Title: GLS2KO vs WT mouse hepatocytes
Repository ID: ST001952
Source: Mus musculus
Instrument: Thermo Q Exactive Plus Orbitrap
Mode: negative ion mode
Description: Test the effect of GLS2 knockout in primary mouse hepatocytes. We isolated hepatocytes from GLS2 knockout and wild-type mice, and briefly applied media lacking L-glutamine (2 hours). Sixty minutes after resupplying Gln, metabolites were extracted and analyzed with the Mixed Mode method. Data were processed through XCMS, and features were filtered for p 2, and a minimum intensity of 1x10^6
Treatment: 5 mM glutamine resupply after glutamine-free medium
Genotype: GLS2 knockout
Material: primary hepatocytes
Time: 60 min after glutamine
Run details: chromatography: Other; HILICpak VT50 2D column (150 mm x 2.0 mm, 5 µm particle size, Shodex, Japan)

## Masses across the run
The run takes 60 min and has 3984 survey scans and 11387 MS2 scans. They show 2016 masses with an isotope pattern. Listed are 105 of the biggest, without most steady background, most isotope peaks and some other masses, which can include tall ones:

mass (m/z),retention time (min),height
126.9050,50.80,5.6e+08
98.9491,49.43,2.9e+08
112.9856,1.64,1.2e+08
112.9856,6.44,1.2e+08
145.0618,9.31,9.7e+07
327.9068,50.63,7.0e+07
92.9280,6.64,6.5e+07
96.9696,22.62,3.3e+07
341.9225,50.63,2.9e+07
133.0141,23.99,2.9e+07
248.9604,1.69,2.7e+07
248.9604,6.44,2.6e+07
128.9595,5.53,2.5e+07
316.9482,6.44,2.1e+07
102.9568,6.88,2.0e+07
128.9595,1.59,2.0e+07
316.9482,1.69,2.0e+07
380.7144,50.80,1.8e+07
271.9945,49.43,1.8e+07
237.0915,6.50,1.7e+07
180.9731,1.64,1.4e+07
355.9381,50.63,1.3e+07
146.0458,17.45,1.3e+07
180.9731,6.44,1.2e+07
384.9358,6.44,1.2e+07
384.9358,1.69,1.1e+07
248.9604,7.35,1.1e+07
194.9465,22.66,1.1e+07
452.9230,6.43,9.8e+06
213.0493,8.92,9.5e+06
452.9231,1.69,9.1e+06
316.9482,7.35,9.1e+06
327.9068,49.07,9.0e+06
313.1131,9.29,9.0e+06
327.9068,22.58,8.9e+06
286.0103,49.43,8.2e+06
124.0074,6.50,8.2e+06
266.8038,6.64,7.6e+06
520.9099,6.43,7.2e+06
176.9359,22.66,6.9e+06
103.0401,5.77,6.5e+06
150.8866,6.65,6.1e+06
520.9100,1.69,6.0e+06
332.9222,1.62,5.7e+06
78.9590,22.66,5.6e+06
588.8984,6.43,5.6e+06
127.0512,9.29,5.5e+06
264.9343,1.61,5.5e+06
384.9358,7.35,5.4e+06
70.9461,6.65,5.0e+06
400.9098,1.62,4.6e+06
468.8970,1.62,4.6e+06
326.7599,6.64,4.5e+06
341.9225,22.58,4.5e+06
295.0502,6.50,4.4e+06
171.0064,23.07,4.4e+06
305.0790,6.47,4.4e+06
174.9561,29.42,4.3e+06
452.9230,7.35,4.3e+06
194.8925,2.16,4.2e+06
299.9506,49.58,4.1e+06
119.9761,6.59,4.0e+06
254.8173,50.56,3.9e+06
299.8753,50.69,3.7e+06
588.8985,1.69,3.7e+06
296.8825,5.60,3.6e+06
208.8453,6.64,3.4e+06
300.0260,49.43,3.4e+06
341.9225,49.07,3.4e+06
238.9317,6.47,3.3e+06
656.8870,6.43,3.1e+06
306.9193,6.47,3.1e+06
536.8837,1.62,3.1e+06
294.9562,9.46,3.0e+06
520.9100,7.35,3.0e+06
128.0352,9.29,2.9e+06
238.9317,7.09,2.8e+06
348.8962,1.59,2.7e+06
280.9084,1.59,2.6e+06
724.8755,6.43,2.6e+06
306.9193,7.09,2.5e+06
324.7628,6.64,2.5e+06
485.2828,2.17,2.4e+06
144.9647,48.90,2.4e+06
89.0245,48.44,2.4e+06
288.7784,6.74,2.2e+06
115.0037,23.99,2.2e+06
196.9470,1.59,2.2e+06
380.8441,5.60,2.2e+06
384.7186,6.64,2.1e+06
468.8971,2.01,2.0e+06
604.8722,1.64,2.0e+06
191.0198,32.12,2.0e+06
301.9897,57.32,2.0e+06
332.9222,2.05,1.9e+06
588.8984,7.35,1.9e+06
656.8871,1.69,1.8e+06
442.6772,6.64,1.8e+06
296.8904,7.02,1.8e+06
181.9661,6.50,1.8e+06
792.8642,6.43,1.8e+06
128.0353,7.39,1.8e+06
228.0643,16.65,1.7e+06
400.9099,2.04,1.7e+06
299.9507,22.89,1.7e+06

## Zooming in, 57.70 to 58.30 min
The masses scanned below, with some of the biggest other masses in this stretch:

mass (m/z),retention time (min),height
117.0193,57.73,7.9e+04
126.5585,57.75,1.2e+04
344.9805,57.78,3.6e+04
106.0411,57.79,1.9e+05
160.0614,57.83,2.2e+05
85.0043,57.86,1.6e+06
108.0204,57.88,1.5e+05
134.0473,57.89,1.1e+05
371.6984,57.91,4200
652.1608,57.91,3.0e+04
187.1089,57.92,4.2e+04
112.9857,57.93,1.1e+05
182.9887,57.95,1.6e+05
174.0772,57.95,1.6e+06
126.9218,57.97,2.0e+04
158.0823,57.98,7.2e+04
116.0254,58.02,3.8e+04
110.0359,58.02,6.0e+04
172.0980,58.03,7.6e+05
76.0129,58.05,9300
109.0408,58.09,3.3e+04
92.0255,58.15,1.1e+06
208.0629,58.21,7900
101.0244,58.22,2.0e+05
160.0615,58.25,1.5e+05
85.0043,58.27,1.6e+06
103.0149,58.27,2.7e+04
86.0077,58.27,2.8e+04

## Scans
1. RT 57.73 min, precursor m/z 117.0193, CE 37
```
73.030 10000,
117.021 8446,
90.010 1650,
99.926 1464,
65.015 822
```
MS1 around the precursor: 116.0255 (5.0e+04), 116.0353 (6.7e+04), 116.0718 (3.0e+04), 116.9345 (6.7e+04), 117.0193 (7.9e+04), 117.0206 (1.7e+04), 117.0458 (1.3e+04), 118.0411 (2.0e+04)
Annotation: Ion C4H5O4-, likely [M-H]- of C4H6O4; structure open. Estimated probability 0.95.
Chance of each structure for C4H6O4 [M-H]-: Succinic acid, O=C(O)CCC(=O)O: 8%; CC(O)C(=O)C(=O)O: 7%; 2-(2-hydroxyoxiran-2-yl)acetic acid, O=C(O)CC1(O)CO1: 6%; Methylmalonic acid, CC(C(=O)O)C(=O)O: 4%; 3-methoxyoxirane-2-carboxylic acid, COC1OC1C(=O)O: 3%; not listed: 72%
Peak assignments: 117.021: precursor; 73.030: C3H5O2- (loss of CO2)

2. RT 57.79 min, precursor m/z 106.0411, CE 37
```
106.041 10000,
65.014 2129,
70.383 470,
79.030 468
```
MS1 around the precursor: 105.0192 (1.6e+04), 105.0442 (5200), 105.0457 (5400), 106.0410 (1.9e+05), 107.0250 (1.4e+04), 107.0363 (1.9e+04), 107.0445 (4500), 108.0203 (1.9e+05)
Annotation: Ion formula C5H4N3-; adduct and structure open. Estimated probability 1.00.
Peak assignments: 106.041: precursor; 79.030: C4H3N2- (loss of HCN); 65.014: C3HN2- (loss of C2H3N)

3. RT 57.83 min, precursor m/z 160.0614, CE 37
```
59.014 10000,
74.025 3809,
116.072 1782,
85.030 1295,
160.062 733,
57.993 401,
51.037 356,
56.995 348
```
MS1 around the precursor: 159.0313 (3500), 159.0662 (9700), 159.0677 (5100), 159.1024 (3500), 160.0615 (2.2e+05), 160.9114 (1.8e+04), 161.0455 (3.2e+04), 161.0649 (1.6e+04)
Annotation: Ion C6H10NO4-, likely [M-H]- of C6H11NO4; structure open. Estimated probability 0.98.
Chance of each structure for C6H11NO4 [M-H]-: 4-[acetyl(hydroxy)amino]butanoic acid, CC(=O)N(O)CCCC(=O)O: 26%; not listed: 74%
Peak assignments: 160.062: precursor; 116.072: C5H10NO2- (loss of CO2); 85.030: C4H5O2- (loss of C2H5NO2); 74.025: C2H4NO2- (loss of C4H6O2); 59.014: C2H3O2- (loss of C4H7NO2); 57.993: CNO2- (loss of C5H10O2)

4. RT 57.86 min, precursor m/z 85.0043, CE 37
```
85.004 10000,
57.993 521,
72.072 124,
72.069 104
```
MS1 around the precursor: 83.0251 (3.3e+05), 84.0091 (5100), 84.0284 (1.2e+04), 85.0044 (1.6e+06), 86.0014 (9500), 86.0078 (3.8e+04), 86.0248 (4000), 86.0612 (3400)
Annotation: Ion C2HN2O2-, likely [M-H]- of C2H2N2O2; structure open. Estimated probability 0.91.
Chance of each structure for C2H2N2O2 [M-H]-: 1-cyano-N-hydroxyformamide, N#CC(=O)NO: 28%; not listed: 72%
Peak assignments: 85.004: precursor; 57.993: CNO2- (loss of HCN)

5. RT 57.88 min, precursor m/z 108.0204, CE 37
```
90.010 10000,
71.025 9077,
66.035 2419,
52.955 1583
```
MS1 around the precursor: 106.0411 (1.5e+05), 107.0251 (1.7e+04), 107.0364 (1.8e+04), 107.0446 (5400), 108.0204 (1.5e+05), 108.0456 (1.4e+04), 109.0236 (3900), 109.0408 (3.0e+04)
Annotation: Best ion formula, uncertain: C4H2N3O-. Much of the strong signal is not assigned to this ion.

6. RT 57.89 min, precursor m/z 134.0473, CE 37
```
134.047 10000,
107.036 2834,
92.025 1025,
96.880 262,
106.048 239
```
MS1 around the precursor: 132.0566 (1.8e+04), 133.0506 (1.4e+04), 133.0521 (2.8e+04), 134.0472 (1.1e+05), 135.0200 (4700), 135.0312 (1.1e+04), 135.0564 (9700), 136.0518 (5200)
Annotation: Ion formula C5H4N5-; adduct and structure open. Estimated probability 1.00.
Peak assignments: 134.047: precursor; 107.036: C4H3N4- (loss of HCN); 92.025: C4H2N3- (loss of CH2N2)

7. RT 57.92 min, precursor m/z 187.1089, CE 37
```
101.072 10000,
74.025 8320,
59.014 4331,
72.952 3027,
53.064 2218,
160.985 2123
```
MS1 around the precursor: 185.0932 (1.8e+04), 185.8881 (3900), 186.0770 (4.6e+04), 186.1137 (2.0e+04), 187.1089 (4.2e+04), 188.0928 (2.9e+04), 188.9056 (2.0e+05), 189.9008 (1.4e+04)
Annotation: Ion C8H15N2O3-, likely [M-H]- of C8H16N2O3; structure open. Estimated probability 0.96. Likely class: Carboxylic acids and derivatives.
Peak assignments: 101.072: C4H9N2O- (loss of C4H6O2); 74.025: C2H4NO2- (loss of C6H11NO); 59.014: C2H3O2- (loss of C6H12N2O)

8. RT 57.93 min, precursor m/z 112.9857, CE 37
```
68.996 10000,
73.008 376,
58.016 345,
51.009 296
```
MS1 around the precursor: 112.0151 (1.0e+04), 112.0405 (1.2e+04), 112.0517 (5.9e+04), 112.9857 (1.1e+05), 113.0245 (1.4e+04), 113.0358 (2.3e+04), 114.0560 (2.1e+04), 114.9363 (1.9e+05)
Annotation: Ion formula C2F3O2-; adduct and structure open. Estimated probability 1.00. Likely class: Carboxylic acids and derivatives. Possibly formed in the source.
Peak assignments: 68.996: CF3- (loss of CO2)

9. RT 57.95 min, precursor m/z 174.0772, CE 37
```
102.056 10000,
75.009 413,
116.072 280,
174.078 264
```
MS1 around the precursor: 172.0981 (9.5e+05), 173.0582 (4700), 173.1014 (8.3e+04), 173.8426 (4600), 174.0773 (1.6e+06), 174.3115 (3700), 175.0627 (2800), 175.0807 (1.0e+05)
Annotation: Ion C7H12NO4-, likely [M-H]- of C7H13NO4; structure open. Estimated probability 0.98. Likely class: Carboxylic acids and derivatives.
Peak assignments: 174.078: precursor; 102.056: C4H8NO2- (loss of C3H4O2); 75.009: C2H3O3- (loss of C5H9NO)

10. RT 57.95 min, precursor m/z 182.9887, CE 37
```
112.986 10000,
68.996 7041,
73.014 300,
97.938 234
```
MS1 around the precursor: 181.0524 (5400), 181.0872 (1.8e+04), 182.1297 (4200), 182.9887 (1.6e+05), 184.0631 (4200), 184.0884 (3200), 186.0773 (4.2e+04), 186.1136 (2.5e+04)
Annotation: Ion formula C3HF6O2-; adduct and structure open. Estimated probability 1.00.
Peak assignments: 112.986: C2F3O2- (loss of CHF3); 68.996: CF3- (loss of C2HF3O2)

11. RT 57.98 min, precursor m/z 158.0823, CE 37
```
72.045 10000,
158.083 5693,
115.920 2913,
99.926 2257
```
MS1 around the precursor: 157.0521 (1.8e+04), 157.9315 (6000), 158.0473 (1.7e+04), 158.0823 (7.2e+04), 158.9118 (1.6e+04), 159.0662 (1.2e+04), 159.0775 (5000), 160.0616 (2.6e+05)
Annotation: Ion C7H12NO3-, likely [M-H]- of C7H13NO3; structure open. Estimated probability 0.93.
Peak assignments: 158.083: precursor; 72.045: C3H6NO- (loss of C4H6O2)

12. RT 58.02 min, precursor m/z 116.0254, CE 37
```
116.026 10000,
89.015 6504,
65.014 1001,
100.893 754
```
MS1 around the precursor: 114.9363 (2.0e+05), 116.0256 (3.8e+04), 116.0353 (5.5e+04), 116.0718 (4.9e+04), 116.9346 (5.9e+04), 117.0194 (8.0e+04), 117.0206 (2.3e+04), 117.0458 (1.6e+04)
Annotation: Ion C6H2N3-, likely [M-H]- of C6H3N3; structure open. Estimated probability 0.90.

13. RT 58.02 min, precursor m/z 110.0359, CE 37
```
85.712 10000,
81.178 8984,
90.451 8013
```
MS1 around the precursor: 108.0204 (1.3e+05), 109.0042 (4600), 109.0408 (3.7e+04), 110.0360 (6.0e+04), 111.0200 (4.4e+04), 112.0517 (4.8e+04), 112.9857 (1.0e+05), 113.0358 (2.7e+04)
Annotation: Best ion formula, uncertain: C4H4N3O-. This ion alone may not settle the call. Much of the strong signal is not assigned to this ion.

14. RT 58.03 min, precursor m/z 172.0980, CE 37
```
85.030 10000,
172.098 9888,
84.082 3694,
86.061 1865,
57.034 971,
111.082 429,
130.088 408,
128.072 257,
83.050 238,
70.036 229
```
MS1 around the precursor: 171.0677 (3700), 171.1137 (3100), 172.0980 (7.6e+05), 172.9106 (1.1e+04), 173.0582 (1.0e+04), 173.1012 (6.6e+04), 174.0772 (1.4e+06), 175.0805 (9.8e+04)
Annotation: Ion C8H14NO3-, likely [M-H]- of C8H15NO3; structure open. Estimated probability 0.99.
Chance of each structure for C8H15NO3 [M-H]-: CC(C)(C(=O)O)N1CCOCC1: 33%; not listed: 67%
Peak assignments: 172.098: precursor; 130.088: C6H12NO2- (loss of C2H2O); 111.082: C7H11O- (loss of CH3NO2); 86.061: C4H8NO- (loss of C4H6O2); 85.030: C4H5O2- (loss of C4H9NO); 84.082: C5H10N- (loss of C3H4O3); 57.034: C3H5O- (loss of C5H9NO2)

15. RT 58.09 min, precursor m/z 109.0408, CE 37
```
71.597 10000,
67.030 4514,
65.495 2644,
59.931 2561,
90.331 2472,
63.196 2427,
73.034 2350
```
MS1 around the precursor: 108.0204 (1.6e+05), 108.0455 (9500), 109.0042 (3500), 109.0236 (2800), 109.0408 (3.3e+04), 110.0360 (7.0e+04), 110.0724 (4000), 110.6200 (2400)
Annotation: Ion C5H5N2O-, likely [M-H]- of C5H6N2O; structure open. Much of the strong signal is not assigned to this ion.

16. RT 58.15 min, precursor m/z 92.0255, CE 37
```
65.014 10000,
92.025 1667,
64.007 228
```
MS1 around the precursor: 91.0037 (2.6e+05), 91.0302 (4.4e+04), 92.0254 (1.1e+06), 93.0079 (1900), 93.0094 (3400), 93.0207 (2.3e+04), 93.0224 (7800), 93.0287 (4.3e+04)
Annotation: Ion C4H2N3-, likely [M-H]- of C4H3N3; structure open. Estimated probability 0.99. Likely class: Organonitrogen compounds.
Chance of each structure for C4H3N3 [M-H]-: 2-(aminomethylidene)propanedinitrile, N#CC(C#N)=CN: 47%; 2-aminobut-2-enedinitrile, N#CC=C(N)C#N: 5%; 1H-pyrazole-4-carbonitrile, N#Cc1cn[nH]c1: 4%; not listed: 44%
Peak assignments: 92.025: precursor; 65.014: C3HN2- (loss of HCN)

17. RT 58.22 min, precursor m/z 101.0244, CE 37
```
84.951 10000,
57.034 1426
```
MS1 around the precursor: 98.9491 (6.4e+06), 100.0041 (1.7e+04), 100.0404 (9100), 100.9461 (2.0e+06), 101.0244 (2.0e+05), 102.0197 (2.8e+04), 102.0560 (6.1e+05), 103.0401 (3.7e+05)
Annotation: Ion C4H5O3-, likely [M-H]- of C4H6O3; structure open. The spectrum may be mixed.

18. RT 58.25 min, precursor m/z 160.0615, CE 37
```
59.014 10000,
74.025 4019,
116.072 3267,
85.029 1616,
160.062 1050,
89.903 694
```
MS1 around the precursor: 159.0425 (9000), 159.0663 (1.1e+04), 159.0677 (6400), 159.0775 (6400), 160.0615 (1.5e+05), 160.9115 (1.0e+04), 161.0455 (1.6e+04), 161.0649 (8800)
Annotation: Ion formula C6H10NO4-; adduct and structure open. Estimated probability 1.00.
Peak assignments: 160.062: precursor; 116.072: C5H10NO2- (loss of CO2); 85.029: C4H5O2- (loss of C2H5NO2); 74.025: C2H4NO2- (loss of C4H6O2); 59.014: C2H3O2- (loss of C4H7NO2)

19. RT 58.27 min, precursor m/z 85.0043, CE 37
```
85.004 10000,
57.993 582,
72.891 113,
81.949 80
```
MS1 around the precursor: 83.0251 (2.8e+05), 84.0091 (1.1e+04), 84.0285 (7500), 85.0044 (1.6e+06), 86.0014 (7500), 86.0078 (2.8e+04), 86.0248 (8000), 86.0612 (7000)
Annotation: Ion C2HN2O2-, likely [M-H]- of C2H2N2O2; structure open. Estimated probability 0.91.
Chance of each structure for C2H2N2O2 [M-H]-: 1-cyano-N-hydroxyformamide, N#CC(=O)NO: 27%; not listed: 73%
Peak assignments: 85.004: precursor; 57.993: CNO2- (loss of HCN)

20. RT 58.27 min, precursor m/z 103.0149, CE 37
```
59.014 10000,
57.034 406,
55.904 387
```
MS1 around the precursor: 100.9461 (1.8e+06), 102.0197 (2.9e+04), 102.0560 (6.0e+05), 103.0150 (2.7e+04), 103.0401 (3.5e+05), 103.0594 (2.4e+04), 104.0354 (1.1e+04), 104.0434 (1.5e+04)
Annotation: Ion C2H3N2O3-, likely [M-H]- of C2H4N2O3; structure open. The spectrum may be mixed.

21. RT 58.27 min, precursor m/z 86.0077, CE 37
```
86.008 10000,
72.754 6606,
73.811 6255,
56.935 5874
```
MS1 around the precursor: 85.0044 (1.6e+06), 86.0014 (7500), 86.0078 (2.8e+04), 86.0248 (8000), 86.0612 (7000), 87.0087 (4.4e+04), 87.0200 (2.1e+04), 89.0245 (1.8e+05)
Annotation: Ion formula C2HN2O2-; adduct and structure open. What was isolated is the M+1 isotope of that ion.

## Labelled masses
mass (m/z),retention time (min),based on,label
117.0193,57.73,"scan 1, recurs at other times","probably C4H6O4 [M-H]- (perhaps background, or a peak's tail)"
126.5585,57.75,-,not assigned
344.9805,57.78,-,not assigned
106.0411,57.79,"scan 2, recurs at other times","C5H4N3- (perhaps background, or a peak's tail)"
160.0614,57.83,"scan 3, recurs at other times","probably C6H11NO4 [M-H]- (perhaps background, or a peak's tail)"
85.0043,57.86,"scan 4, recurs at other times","probably C2H2N2O2 [M-H]- (perhaps background, or a peak's tail)"
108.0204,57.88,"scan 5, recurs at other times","tentatively C4H2N3O- (the spectrum may be mixed) (perhaps background, or a peak's tail)"
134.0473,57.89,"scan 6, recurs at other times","C5H4N5- (perhaps background, or a peak's tail)"
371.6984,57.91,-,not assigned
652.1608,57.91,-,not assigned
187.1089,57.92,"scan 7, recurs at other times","probably C8H16N2O3 [M-H]- (perhaps background, or a peak's tail)"
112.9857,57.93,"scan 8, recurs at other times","C2F3O2- (perhaps background, or a peak's tail)"
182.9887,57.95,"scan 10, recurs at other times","C3HF6O2- (perhaps background, or a peak's tail)"
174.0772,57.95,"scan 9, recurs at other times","probably C7H13NO4 [M-H]- (perhaps background, or a peak's tail)"
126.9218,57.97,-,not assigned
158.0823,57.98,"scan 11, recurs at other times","probably C7H13NO3 [M-H]- (perhaps background, or a peak's tail)"
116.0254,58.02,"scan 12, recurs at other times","probably C6H3N3 [M-H]- (perhaps background, or a peak's tail)"
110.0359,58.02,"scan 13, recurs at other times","tentatively C4H4N3O- (the spectrum may be mixed) (perhaps background, or a peak's tail)"
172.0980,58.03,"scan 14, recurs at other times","probably C8H15NO3 [M-H]- (perhaps background, or a peak's tail)"
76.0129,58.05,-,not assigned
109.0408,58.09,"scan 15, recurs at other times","probably C5H6N2O [M-H]- (the spectrum may be mixed) (perhaps background, or a peak's tail)"
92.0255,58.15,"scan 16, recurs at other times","probably C4H3N3 [M-H]- (perhaps background, or a peak's tail)"
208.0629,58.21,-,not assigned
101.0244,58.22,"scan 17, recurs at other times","probably C4H6O3 [M-H]- (the spectrum may be mixed) (perhaps background, or a peak's tail)"
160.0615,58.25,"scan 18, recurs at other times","C6H10NO4- (perhaps background, or a peak's tail)"
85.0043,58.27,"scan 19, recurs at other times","probably C2H2N2O2 [M-H]- (perhaps background, or a peak's tail)"
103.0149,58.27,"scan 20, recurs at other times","probably C2H4N2O3 [M-H]- (the spectrum may be mixed) (perhaps background, or a peak's tail)"
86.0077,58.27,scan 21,perhaps an isotope peak of C2HN2O2-